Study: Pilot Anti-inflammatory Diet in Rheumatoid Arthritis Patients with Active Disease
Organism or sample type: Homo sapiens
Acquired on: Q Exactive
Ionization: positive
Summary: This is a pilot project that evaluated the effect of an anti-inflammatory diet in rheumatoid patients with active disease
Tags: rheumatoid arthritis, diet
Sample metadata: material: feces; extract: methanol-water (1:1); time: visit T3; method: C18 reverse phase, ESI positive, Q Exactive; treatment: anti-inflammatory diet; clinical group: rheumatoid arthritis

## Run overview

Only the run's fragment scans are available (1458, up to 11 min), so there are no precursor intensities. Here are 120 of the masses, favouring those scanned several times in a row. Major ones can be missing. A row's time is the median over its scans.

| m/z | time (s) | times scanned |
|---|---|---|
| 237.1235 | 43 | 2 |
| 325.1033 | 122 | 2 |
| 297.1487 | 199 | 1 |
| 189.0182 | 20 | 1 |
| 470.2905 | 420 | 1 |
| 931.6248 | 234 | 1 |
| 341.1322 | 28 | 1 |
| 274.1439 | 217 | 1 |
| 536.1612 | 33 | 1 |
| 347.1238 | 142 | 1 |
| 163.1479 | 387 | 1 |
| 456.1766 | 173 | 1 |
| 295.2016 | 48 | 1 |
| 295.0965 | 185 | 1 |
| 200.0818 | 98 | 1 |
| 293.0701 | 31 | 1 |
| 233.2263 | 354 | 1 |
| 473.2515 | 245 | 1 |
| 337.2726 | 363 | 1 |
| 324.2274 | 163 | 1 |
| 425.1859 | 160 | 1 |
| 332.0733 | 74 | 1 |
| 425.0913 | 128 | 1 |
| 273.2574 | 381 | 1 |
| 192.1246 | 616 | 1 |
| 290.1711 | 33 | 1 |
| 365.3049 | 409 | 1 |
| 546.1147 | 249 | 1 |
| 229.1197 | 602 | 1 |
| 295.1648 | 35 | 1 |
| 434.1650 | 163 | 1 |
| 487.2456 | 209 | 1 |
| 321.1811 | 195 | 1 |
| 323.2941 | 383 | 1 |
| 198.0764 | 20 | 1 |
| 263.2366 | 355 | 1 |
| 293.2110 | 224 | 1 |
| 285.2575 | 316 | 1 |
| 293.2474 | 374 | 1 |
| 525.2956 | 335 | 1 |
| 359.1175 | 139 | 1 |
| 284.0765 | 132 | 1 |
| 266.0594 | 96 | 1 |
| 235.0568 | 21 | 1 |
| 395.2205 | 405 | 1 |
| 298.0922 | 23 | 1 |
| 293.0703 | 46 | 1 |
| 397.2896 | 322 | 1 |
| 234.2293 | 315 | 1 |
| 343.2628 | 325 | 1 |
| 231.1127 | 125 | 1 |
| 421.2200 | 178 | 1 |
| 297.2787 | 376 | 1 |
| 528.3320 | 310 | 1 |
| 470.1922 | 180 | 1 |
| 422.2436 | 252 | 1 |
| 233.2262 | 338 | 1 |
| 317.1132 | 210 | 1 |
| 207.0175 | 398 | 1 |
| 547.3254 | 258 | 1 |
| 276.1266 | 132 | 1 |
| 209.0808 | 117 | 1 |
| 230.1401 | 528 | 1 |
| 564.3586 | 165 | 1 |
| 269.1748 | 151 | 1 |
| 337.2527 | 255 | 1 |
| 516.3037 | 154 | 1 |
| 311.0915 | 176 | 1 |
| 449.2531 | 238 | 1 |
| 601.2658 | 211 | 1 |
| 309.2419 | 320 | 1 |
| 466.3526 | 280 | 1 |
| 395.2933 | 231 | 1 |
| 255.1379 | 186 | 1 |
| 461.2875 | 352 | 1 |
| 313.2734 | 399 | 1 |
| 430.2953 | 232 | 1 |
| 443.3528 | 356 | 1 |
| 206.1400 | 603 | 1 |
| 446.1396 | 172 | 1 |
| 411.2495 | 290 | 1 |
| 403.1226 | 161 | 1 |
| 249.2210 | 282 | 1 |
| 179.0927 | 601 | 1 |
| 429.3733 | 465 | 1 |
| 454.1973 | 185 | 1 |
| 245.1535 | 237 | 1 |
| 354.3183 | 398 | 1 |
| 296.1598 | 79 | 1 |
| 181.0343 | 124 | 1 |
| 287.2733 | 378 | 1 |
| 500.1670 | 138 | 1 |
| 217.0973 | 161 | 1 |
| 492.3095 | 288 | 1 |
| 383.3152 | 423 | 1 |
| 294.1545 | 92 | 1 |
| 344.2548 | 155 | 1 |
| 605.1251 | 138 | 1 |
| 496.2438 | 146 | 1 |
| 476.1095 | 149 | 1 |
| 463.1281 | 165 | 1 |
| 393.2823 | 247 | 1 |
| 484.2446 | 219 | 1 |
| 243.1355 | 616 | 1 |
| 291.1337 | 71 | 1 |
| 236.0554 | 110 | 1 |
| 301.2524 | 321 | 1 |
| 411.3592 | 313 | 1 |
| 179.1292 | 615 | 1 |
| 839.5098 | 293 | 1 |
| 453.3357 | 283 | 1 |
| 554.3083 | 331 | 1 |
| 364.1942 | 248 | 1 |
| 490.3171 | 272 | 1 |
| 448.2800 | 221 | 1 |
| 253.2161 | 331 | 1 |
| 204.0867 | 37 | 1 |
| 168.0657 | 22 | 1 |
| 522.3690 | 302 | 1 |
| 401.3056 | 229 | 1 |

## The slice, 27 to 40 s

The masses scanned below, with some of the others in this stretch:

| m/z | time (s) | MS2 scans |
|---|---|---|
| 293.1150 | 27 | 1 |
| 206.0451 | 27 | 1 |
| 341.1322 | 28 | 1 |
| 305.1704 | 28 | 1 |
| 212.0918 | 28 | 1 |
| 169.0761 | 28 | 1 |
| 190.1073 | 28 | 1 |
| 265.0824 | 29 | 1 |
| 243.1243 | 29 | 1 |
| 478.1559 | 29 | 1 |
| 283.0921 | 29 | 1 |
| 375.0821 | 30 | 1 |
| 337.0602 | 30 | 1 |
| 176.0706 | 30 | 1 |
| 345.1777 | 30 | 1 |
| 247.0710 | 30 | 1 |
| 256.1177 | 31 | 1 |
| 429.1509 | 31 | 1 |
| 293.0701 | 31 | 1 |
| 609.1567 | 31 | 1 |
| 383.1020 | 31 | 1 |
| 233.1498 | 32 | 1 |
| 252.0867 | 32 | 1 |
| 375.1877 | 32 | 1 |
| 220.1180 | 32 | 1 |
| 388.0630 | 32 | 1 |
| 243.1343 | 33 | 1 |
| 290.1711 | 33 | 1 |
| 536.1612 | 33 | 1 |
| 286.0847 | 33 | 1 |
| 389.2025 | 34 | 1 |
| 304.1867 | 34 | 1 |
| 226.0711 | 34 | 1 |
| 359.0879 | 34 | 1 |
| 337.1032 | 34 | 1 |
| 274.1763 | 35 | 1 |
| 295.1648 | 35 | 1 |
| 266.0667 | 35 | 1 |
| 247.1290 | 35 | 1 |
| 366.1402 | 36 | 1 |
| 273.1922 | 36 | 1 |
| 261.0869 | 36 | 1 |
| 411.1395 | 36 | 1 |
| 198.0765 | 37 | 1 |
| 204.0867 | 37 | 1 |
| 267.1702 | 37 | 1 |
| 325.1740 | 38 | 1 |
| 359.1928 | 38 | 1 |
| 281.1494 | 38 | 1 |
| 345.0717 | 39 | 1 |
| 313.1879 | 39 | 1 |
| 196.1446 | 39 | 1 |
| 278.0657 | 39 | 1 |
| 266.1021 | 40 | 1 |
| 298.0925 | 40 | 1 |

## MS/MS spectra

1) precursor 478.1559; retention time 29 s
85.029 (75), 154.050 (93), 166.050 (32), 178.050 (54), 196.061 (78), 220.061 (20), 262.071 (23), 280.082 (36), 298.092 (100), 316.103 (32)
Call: The ion is C19H28NO13+.
Peak assignments:
85.029 C4H5O2+
154.050 C7H8NO3+
166.050 C8H8NO3+
178.050 C9H8NO3+
196.061 C9H10NO4+
220.061 C11H10NO4+
262.071 C13H12NO5+
280.082 C13H14NO6+
298.092 C13H16NO7+
316.103 C13H18NO8+

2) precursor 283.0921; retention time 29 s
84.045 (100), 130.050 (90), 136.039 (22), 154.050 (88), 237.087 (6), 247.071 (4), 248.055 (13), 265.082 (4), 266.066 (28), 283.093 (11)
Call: C12H15N2O6+; most likely C12H14N2O6 as [M+H]+. No structure assigned. Likely class: Carboxylic acids and derivatives.
Peak assignments:
84.045 C4H6NO+
130.050 C5H8NO3+
136.039 C7H6NO2+
154.050 C7H8NO3+
237.087 C11H13N2O4+ (loss of CH2O2)
248.055 C12H10NO5+ (loss of H2O + NH3)
266.066 C12H12NO6+ (loss of NH3)
283.093 C12H15N2O6+ (precursor)
Possible structures for C12H14N2O6 [M+H]+ (probability):
0.06 NC(CCC(=O)Nc1ccc(O)c(C(=O)O)c1)C(=O)O
0.04 NC(CCC(=O)Nc1cc(C(=O)O)ccc1O)C(=O)O (in silico)
0.90 something else

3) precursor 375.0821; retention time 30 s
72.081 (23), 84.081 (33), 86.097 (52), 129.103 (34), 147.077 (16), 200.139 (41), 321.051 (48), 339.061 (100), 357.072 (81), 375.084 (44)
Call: C17H15N2O8+; most likely C17H14N2O8 as [M+H]+. No structure assigned. This scan alone may not settle the call.
Peak assignments:
321.051 C17H9N2O5+ (loss of 3 H2O)
339.061 C17H11N2O6+ (loss of 2 H2O)
357.072 C17H13N2O7+ (loss of H2O)
375.084 C17H15N2O8+ (precursor)
Possible structures for C17H14N2O8 [M+H]+ (probability):
0.32 Nc1c(C(=O)O)cc(Cc2cc(C(=O)O)c(N)c(C(=O)O)c2)cc1C(=O)O
0.10 Nc1cc(C(=O)O)c(Cc2cc(C(=O)O)c(N)cc2C(=O)O)cc1C(=O)O
0.58 something else

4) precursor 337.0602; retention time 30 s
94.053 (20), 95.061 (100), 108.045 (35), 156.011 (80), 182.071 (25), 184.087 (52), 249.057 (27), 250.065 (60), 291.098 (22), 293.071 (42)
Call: C13H13N4O5S+; most likely C13H12N4O5S as [M+H]+. No structure assigned.
Peak assignments:
94.053 C5H6N2+•
95.061 C5H7N2+
108.045 C6H6NO+
156.011 C6H6NO2S+
182.071 C11H8N3+
184.087 C11H10N3+
249.057 C11H11N3O2S+•
250.065 C11H12N3O2S+ (loss of C2HNO3)
293.071 C12H13N4O3S+ (loss of CO2)

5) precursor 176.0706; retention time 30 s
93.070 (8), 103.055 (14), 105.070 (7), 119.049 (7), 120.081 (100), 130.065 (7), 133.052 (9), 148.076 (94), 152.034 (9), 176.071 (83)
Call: The ion is C10H10NO2+. May be an in-source fragment.
Peak assignments:
93.070 C7H9+ (loss of C3HNO2)
103.055 C8H7+ (loss of C2H3NO2)
105.070 C8H9+ (loss of C2HNO2)
119.049 C8H7O+ (loss of C2H3NO)
120.081 C8H10N+ (loss of C2O2)
130.065 C9H8N+ (loss of CH2O2)
148.076 C9H10NO+ (loss of CO)
176.071 C10H10NO2+ (precursor)

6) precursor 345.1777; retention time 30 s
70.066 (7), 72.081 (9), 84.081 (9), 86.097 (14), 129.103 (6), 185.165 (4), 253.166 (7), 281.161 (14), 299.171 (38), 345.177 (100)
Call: Ion formula probably C14H25N4O6+.
Peak assignments:
70.066 C4H8N+
72.081 C4H10N+
84.081 C5H10N+
86.097 C5H12N+
129.103 C6H13N2O+
185.165 C10H21N2O+
253.166 C12H21N4O2+ (loss of C2H4O4)
281.161 C13H21N4O3+ (loss of CH2O2 + H2O)
299.171 C13H23N4O4+ (loss of CH2O2)
345.177 C14H25N4O6+ (precursor)

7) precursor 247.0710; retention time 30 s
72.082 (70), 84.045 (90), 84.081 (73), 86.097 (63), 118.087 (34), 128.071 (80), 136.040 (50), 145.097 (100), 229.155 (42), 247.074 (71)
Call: By mass alone: 128.071 C6H10NO2+, 84.081 C5H10N+, 84.045 C4H6NO+. Commonly read as 84.081 (lysine or pipecolate immonium), 84.045 (glutamate or glutamine fragment), though other structures fit. Formula: undetermined. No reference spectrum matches.

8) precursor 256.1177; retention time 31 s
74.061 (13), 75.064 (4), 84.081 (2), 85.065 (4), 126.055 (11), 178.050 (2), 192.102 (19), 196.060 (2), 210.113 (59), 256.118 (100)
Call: C12H18NO5+; most likely C12H17NO5 as [M+H]+. No structure assigned.
Peak assignments:
74.061 C3H8NO+
85.065 C5H9O+
126.055 C6H8NO2+
178.050 C9H8NO3+
192.102 C11H14NO2+ (loss of CH2O2 + H2O)
210.113 C11H16NO3+ (loss of CH2O2)
256.118 C12H18NO5+ (precursor)

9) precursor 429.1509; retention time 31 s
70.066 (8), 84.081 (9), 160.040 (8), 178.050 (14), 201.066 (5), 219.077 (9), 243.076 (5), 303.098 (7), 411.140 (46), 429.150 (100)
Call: By mass alone: 84.081 C5H10N+, 70.066 C4H8N+. Commonly read as 84.081 (lysine or pipecolate immonium), 70.066 (proline immonium), though other structures fit. Formula: undetermined. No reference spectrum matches.

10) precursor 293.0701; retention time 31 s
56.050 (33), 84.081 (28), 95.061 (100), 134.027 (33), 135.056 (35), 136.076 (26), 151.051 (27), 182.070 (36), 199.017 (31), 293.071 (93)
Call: Ion formula probably C12H13N4O3S+.
Peak assignments:
56.050 C3H6N+
95.061 C5H7N2+
134.027 C4H8NO2S+
135.056 C7H7N2O+
136.076 C8H10NO+
151.051 C7H7N2O2+
182.070 C8H10N2O3+•
199.017 C7H7N2O3S+ (loss of C5H6N2)
293.071 C12H13N4O3S+ (precursor)

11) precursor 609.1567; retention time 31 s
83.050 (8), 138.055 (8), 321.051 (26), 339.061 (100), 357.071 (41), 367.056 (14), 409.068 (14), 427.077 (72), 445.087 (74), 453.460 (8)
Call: By mass alone: 138.055 C7H8NO2+. Formula candidates: C26H29N2O15+, score 0.19. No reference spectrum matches.

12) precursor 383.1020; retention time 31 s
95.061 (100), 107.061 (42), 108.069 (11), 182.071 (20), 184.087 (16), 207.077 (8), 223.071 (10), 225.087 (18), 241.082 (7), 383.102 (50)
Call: Ion formula probably C15H19N4O6S+.
Peak assignments:
95.061 C5H7N2+
107.061 C6H7N2+
108.069 C6H8N2+•
182.071 C11H8N3+
184.087 C11H10N3+
207.077 C10H11N2O3+
223.071 C10H11N2O4+
225.087 C10H13N2O4+
241.082 C10H13N2O5+
383.102 C15H19N4O6S+ (precursor)

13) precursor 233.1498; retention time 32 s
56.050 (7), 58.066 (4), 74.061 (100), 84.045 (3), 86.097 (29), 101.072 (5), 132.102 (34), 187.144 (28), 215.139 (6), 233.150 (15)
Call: C10H21N2O4+; most likely C10H20N2O4 as [M+H]+. No structure assigned. Likely class: Carboxylic acids and derivatives.
Peak assignments:
56.050 C3H6N+
74.061 C3H8NO+
86.097 C5H12N+
101.072 C4H9N2O+
132.102 C6H14NO2+
187.144 C9H19N2O2+ (loss of CH2O2)
215.139 C10H19N2O3+ (loss of H2O)
233.150 C10H21N2O4+ (precursor)

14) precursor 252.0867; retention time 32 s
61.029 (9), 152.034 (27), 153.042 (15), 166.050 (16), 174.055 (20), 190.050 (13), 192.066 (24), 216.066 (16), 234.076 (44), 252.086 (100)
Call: The ion is C12H14NO5+.
Peak assignments:
61.029 C2H5O2+
152.034 C7H6NO3+
153.042 C7H7NO3+•
166.050 C8H8NO3+ (loss of C4H6O2)
174.055 C10H8NO2+ (loss of C2H6O3)
190.050 C10H8NO3+ (loss of C2H6O2)
192.066 C10H10NO3+ (loss of C2H4O2)
216.066 C12H10NO3+ (loss of 2 H2O)
234.076 C12H12NO4+ (loss of H2O)
252.086 C12H14NO5+ (precursor)

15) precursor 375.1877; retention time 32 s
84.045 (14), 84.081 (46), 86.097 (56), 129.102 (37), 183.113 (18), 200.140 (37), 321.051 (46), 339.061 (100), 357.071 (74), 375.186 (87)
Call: By mass alone: 129.102 C6H13N2O+, 86.097 C5H12N+, 84.081 C5H10N+, 84.045 C4H6NO+. Commonly read as 86.097 (leucine or isoleucine immonium), 84.081 (lysine or pipecolate immonium), though other structures fit. Formula: undetermined. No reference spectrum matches.

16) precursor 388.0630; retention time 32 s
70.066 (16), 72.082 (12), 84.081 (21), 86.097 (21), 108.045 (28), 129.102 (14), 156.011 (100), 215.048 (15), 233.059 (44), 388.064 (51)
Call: Ion formula probably C14H18N3O6S2+.
Peak assignments:
70.066 C4H8N+
72.082 C4H10N+
84.081 C5H10N+
86.097 C5H12N+
108.045 C6H6NO+
129.102 C6H13N2O+
156.011 C6H6NO2S+
215.048 C8H11N2O3S+
233.059 C8H13N2O4S+
388.064 C14H18N3O6S2+ (precursor)

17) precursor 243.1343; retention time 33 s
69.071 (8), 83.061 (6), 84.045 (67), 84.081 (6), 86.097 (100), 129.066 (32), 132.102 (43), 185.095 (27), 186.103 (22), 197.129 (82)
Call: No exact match. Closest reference: Pyroglutamylvaline, CC(C)C(NC(=O)C1CCC(=O)N1)C(=O)O ([M+H]+ 229.1183), shifted by +14.0157 (+CH2). 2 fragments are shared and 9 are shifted. That gives C11H18N2O4 ([M+H]+). Suggests one more CH2 (methylated form or homolog). The formula is firmer than the structure.
Peak assignments:
69.071 C5H9+
84.045 C4H6NO+
84.081 C5H10N+
86.097 C5H12N+
129.066 C5H9N2O2+
132.102 C6H14NO2+
197.129 C10H17N2O2+ (loss of CH2O2)

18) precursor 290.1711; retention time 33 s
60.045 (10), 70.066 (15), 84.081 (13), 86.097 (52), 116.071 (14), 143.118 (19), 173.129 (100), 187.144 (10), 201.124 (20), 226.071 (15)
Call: C12H24N3O5+; most likely C12H23N3O5 as [M+H]+. No structure assigned.
Peak assignments:
60.045 C2H6NO+
70.066 C4H8N+
84.081 C5H10N+
86.097 C5H12N+
116.071 C5H10NO2+
143.118 C7H15N2O+
173.129 C8H17N2O2+
187.144 C9H19N2O2+
201.124 C9H17N2O3+ (loss of C3H7NO2)
Possible structures for C12H23N3O5 [M+H]+ (probability):
0.08 Gly-Thr-Ile, CCC(C)C(NC(=O)C(NC(=O)CN)C(C)O)C(=O)O
0.04 Ser-Ala-Ile, CCC(C)C(NC(=O)C(C)NC(=O)C(N)CO)C(=O)O
0.04 Gly-Ile-Thr, CCC(C)C(NC(=O)CN)C(=O)NC(C(=O)O)C(C)O
0.84 something else

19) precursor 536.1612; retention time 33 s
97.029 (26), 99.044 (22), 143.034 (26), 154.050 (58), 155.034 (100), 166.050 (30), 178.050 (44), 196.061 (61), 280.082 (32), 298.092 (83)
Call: By mass alone: 154.050 C7H8NO3+, 99.044 C5H7O2+, 97.029 C5H5O2+. Formula: undetermined. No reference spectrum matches.

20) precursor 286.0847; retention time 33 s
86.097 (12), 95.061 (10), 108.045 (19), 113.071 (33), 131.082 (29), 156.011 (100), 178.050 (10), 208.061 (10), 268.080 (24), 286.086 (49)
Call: Ion formula probably C11H16N3O4S+.
Peak assignments:
86.097 C5H12N+
95.061 C5H7N2+
108.045 C6H6NO+
113.071 C5H9N2O+
131.082 C5H11N2O2+
156.011 C6H6NO2S+
178.050 C9H8NO3+
208.061 C10H10NO4+ (loss of CH6N2S)
286.086 C11H16N3O4S+ (precursor)

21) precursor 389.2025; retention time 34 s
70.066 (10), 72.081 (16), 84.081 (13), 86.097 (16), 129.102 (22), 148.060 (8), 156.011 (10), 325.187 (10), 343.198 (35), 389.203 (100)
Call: Ion formula probably C16H29N4O7+.
Peak assignments:
70.066 C4H8N+
72.081 C4H10N+
84.081 C5H10N+
86.097 C5H12N+
129.102 C6H13N2O+
148.060 C5H10NO4+
325.187 C15H25N4O4+ (loss of CH2O2 + H2O)
343.198 C15H27N4O5+ (loss of CH2O2)
389.203 C16H29N4O7+ (precursor)

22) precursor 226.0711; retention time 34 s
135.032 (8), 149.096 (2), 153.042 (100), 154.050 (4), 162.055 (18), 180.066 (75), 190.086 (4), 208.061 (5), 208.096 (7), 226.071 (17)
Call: C10H12NO5+; most likely C10H11NO5 as [M+H]+. No structure assigned.
Peak assignments:
153.042 C7H7NO3+•
162.055 C9H8NO2+ (loss of CH2O2 + H2O)
180.066 C9H10NO3+ (loss of CH2O2)
208.061 C10H10NO4+ (loss of H2O)
226.071 C10H12NO5+ (precursor)

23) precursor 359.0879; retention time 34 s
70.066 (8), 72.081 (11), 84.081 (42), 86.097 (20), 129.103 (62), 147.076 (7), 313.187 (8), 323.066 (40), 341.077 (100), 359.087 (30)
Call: Formula candidates: C17H15N2O7+, score 0.68. The first would be C17H14N2O7 as [M+H]+. Assuming C17H15N2O7+: assigned product ions: 341.077 C17H13N2O6+, 323.066 C17H11N2O5+, 70.066 C4H8N+. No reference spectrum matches.

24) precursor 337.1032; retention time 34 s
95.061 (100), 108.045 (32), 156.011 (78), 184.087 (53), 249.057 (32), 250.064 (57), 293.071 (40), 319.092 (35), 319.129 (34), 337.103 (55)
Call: Neutral losses: H2O to 319.092. By mass alone: 108.045 C6H6NO+, 95.061 C5H7N2+. Formula: undetermined. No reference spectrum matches.

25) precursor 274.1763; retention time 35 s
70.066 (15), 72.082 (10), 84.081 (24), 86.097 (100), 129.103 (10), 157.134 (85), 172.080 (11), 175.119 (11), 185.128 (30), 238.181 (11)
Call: C12H24N3O4+; most likely C12H23N3O4 as [M+H]+. No structure assigned. Likely class: Polypeptides.
Peak assignments:
70.066 C4H8N+
72.082 C4H10N+
84.081 C5H10N+
86.097 C5H12N+
129.103 C6H13N2O+
157.134 C8H17N2O+
185.128 C9H17N2O2+ (loss of C3H7NO2)
Possible structures for C12H23N3O4 [M+H]+ (probability):
0.15 Ile-Ala-Ala, CCC(C)C(N)C(=O)NC(C)C(=O)NC(C)C(=O)O
0.11 Leu-Ala-Ala, CC(C)CC(N)C(=O)NC(C)C(=O)NC(C)C(=O)O
0.74 something else

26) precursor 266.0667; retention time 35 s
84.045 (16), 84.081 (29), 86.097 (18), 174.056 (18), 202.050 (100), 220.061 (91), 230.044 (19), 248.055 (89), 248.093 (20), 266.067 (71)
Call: C12H12NO6+; most likely C12H11NO6 as [M+H]+. No structure assigned.
Peak assignments:
84.045 C4H6NO+
174.056 C10H8NO2+ (loss of C2H4O4)
202.050 C11H8NO3+ (loss of CH2O2 + H2O)
220.061 C11H10NO4+ (loss of CH2O2)
230.044 C12H8NO4+ (loss of 2 H2O)
248.055 C12H10NO5+ (loss of H2O)
266.067 C12H12NO6+ (precursor)

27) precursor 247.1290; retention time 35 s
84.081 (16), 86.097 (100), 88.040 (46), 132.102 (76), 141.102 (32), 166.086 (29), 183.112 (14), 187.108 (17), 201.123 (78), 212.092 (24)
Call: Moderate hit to aspartylleucine, CC(C)CC(NC(=O)C(N)CC(=O)O)C(=O)O; C10H18N2O5 as [M+H]+. The formula is firmer than the structure.
Peak assignments:
84.081 C5H10N+
86.097 C5H12N+
88.040 C3H6NO2+
132.102 C6H14NO2+
141.102 C7H13N2O+
166.086 C9H12NO2+
183.112 C9H15N2O2+ (loss of CH2O2 + H2O)
187.108 C8H15N2O3+ (loss of C2H4O2)
201.123 C9H17N2O3+ (loss of CH2O2)
212.092 C10H14NO4+ (loss of H2O + NH3)

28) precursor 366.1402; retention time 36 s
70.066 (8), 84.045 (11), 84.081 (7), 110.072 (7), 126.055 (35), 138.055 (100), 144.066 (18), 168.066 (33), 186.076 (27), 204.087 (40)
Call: [M+H-H2O]+ of C14H25NO11; a weak lead is Gal.beta.1-4GlcNAc, CC(=O)NC1C(O)OC(CO)C(OC2OC(CO)C(O)C(O)C2O)C1O or something close to it.
Peak assignments:
70.066 C4H8N+
84.045 C4H6NO+
84.081 C5H10N+
126.055 C6H8NO2+
138.055 C7H8NO2+
144.066 C6H10NO3+
168.066 C8H10NO3+
186.076 C8H12NO4+
204.087 C8H14NO5+

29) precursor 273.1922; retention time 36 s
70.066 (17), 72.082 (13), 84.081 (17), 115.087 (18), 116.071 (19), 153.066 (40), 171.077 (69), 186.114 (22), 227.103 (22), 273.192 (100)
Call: C12H25N4O3+; most likely C12H24N4O3 as [M+H]+. No structure assigned.
Peak assignments:
70.066 C4H8N+
72.082 C4H10N+
84.081 C5H10N+
115.087 C5H11N2O+
116.071 C5H10NO2+
171.077 C7H11N2O3+
273.192 C12H25N4O3+ (precursor)

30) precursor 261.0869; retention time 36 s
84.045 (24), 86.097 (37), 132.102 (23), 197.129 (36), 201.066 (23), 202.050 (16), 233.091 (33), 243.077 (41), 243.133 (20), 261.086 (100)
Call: Ion formula probably C13H13N2O4+. The call may need more than this one scan.

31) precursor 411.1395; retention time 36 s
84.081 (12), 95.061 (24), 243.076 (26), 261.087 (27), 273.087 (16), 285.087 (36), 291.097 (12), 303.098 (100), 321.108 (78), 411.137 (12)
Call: Formula candidates: C18H23N2O9+, score 0.66. The first would be C18H22N2O9 as [M+H]+. Assuming C18H23N2O9+: assigned product ions: 321.108 C15H17N2O6+, 303.098 C15H15N2O5+, 291.097 C14H15N2O5+, 285.087 C15H13N2O4+, 273.087 C14H13N2O4+, 261.087 C13H13N2O4+, 243.076 C13H11N2O3+, 95.061 C5H7N2+, 84.081 C5H10N+. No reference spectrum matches.

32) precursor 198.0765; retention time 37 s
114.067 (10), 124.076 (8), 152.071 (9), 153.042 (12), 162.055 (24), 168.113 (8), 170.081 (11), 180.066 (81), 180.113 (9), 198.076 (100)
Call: C9H12NO4+; most likely C9H11NO4 as [M+H]+. No structure assigned. Likely class: Benzene and substituted derivatives.
Peak assignments:
124.076 C7H10NO+ (loss of C2H2O3)
152.071 C8H10NO2+ (loss of CH2O2)
153.042 C7H7NO3+•
162.055 C9H8NO2+ (loss of 2 H2O)
170.081 C8H12NO3+ (loss of CO)
180.066 C9H10NO3+ (loss of H2O)
198.076 C9H12NO4+ (precursor)
Possible structures for C9H11NO4 [M+H]+ (probability):
0.20 O=C(O)c1ccc(O)c(NCCO)c1 (in silico)
0.05 2-hydroxy-5-(2-hydroxyethylamino)benzoic acid, O=C(O)c1cc(NCCO)ccc1O
0.75 something else

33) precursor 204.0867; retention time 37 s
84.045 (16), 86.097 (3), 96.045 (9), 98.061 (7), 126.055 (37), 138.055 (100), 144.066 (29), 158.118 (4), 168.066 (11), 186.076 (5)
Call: The ion is C8H14NO5+. Likely class: Organooxygen compounds.
Peak assignments:
84.045 C4H6NO+
96.045 C5H6NO+
98.061 C5H8NO+
126.055 C6H8NO2+ (loss of C2H6O3)
138.055 C7H8NO2+
144.066 C6H10NO3+ (loss of C2H4O2)
168.066 C8H10NO3+ (loss of 2 H2O)
186.076 C8H12NO4+ (loss of H2O)

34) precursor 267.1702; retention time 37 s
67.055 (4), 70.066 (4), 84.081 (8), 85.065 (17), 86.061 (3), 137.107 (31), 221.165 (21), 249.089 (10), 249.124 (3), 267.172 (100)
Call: C14H23N2O3+; most likely C14H22N2O3 as [M+H]+. No structure assigned.
Peak assignments:
67.055 C5H7+
70.066 C4H8N+
84.081 C5H10N+
85.065 C5H9O+
137.107 C8H13N2+
221.165 C13H21N2O+ (loss of CH2O2)
267.172 C14H23N2O3+ (precursor)

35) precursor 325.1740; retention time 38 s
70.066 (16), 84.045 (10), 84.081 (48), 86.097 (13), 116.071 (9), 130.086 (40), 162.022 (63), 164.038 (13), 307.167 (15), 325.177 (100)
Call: By mass alone: 130.086 C6H12NO2+, 116.071 C5H10NO2+, 86.097 C5H12N+, 84.081 C5H10N+, 84.045 C4H6NO+, 70.066 C4H8N+. Commonly read as 86.097 (leucine or isoleucine immonium), 84.081 (lysine or pipecolate immonium), 84.045 (glutamate or glutamine fragment), though other structures fit. Formula: undetermined. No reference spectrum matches.

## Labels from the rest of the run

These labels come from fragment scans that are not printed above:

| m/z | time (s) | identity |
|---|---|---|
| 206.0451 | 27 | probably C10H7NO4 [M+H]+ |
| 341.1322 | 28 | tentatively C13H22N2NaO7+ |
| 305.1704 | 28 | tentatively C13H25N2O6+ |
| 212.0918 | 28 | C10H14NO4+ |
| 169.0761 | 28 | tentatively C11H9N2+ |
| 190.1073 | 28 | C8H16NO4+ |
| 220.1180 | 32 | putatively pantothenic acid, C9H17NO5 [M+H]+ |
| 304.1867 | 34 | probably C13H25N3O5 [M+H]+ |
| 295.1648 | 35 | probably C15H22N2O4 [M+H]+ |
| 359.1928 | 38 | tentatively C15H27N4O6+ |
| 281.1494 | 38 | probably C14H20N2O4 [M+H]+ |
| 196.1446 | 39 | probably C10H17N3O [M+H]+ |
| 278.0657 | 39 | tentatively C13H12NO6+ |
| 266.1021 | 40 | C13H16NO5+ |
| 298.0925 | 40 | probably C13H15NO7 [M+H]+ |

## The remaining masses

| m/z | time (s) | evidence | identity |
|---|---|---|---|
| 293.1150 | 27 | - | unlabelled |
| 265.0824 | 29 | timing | probably [M+H-H2O]+ of the molecule that gives 283.0921 (C12H14N2O6) |
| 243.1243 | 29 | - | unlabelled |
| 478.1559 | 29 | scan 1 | C19H28NO13+ |
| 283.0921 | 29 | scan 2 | probably C12H14N2O6 [M+H]+ |
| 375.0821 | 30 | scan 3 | probably C17H14N2O8 [M+H]+ |
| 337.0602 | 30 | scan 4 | probably C13H12N4O5S [M+H]+ |
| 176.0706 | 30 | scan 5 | C10H10NO2+ |
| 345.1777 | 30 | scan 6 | tentatively C14H25N4O6+ |
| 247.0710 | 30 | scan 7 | unlabelled |
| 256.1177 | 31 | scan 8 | probably C12H17NO5 [M+H]+ |
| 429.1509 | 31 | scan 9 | unlabelled |
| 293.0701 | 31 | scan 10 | tentatively C12H13N4O3S+ |
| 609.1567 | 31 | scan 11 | unlabelled |
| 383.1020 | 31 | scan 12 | tentatively C15H19N4O6S+ |
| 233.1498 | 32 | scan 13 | probably C10H20N2O4 [M+H]+ |
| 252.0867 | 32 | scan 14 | C12H14NO5+ |
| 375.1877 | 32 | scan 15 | unlabelled |
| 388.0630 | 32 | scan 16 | tentatively C14H18N3O6S2+ |
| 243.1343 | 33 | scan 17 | probably C11H18N2O4 [M+H]+ |
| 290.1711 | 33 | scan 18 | probably C12H23N3O5 [M+H]+ |
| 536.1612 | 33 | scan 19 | unlabelled |
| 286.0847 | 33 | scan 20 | tentatively C11H16N3O4S+ |
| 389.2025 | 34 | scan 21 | tentatively C16H29N4O7+ |
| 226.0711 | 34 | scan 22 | probably C10H11NO5 [M+H]+ |
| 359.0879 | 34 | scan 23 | unlabelled |
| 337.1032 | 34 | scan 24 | unlabelled |
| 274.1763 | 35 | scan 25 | probably C12H23N3O4 [M+H]+ |
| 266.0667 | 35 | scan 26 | probably C12H11NO6 [M+H]+ |
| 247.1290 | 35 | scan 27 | tentatively aspartylleucine or an isomer, C10H18N2O5 [M+H]+ |
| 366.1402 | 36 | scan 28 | tentatively Gal.beta.1-4GlcNAc or an isomer, C14H25NO11 [M+H-H2O]+ |
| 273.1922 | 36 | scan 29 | probably C12H24N4O3 [M+H]+ |
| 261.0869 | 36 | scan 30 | tentatively C13H13N2O4+ |
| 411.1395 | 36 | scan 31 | unlabelled |
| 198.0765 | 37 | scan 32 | probably C9H11NO4 [M+H]+ |
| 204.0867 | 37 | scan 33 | C8H14NO5+ |
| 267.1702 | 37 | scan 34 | probably C14H22N2O3 [M+H]+ |
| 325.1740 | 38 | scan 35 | unlabelled |
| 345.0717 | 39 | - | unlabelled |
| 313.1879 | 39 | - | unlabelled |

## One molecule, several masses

- At 29 s, 2 masses probably come from one molecule, C12H14N2O6: 283.0921 [M+H]+ and 265.0824 [M+H-H2O]+.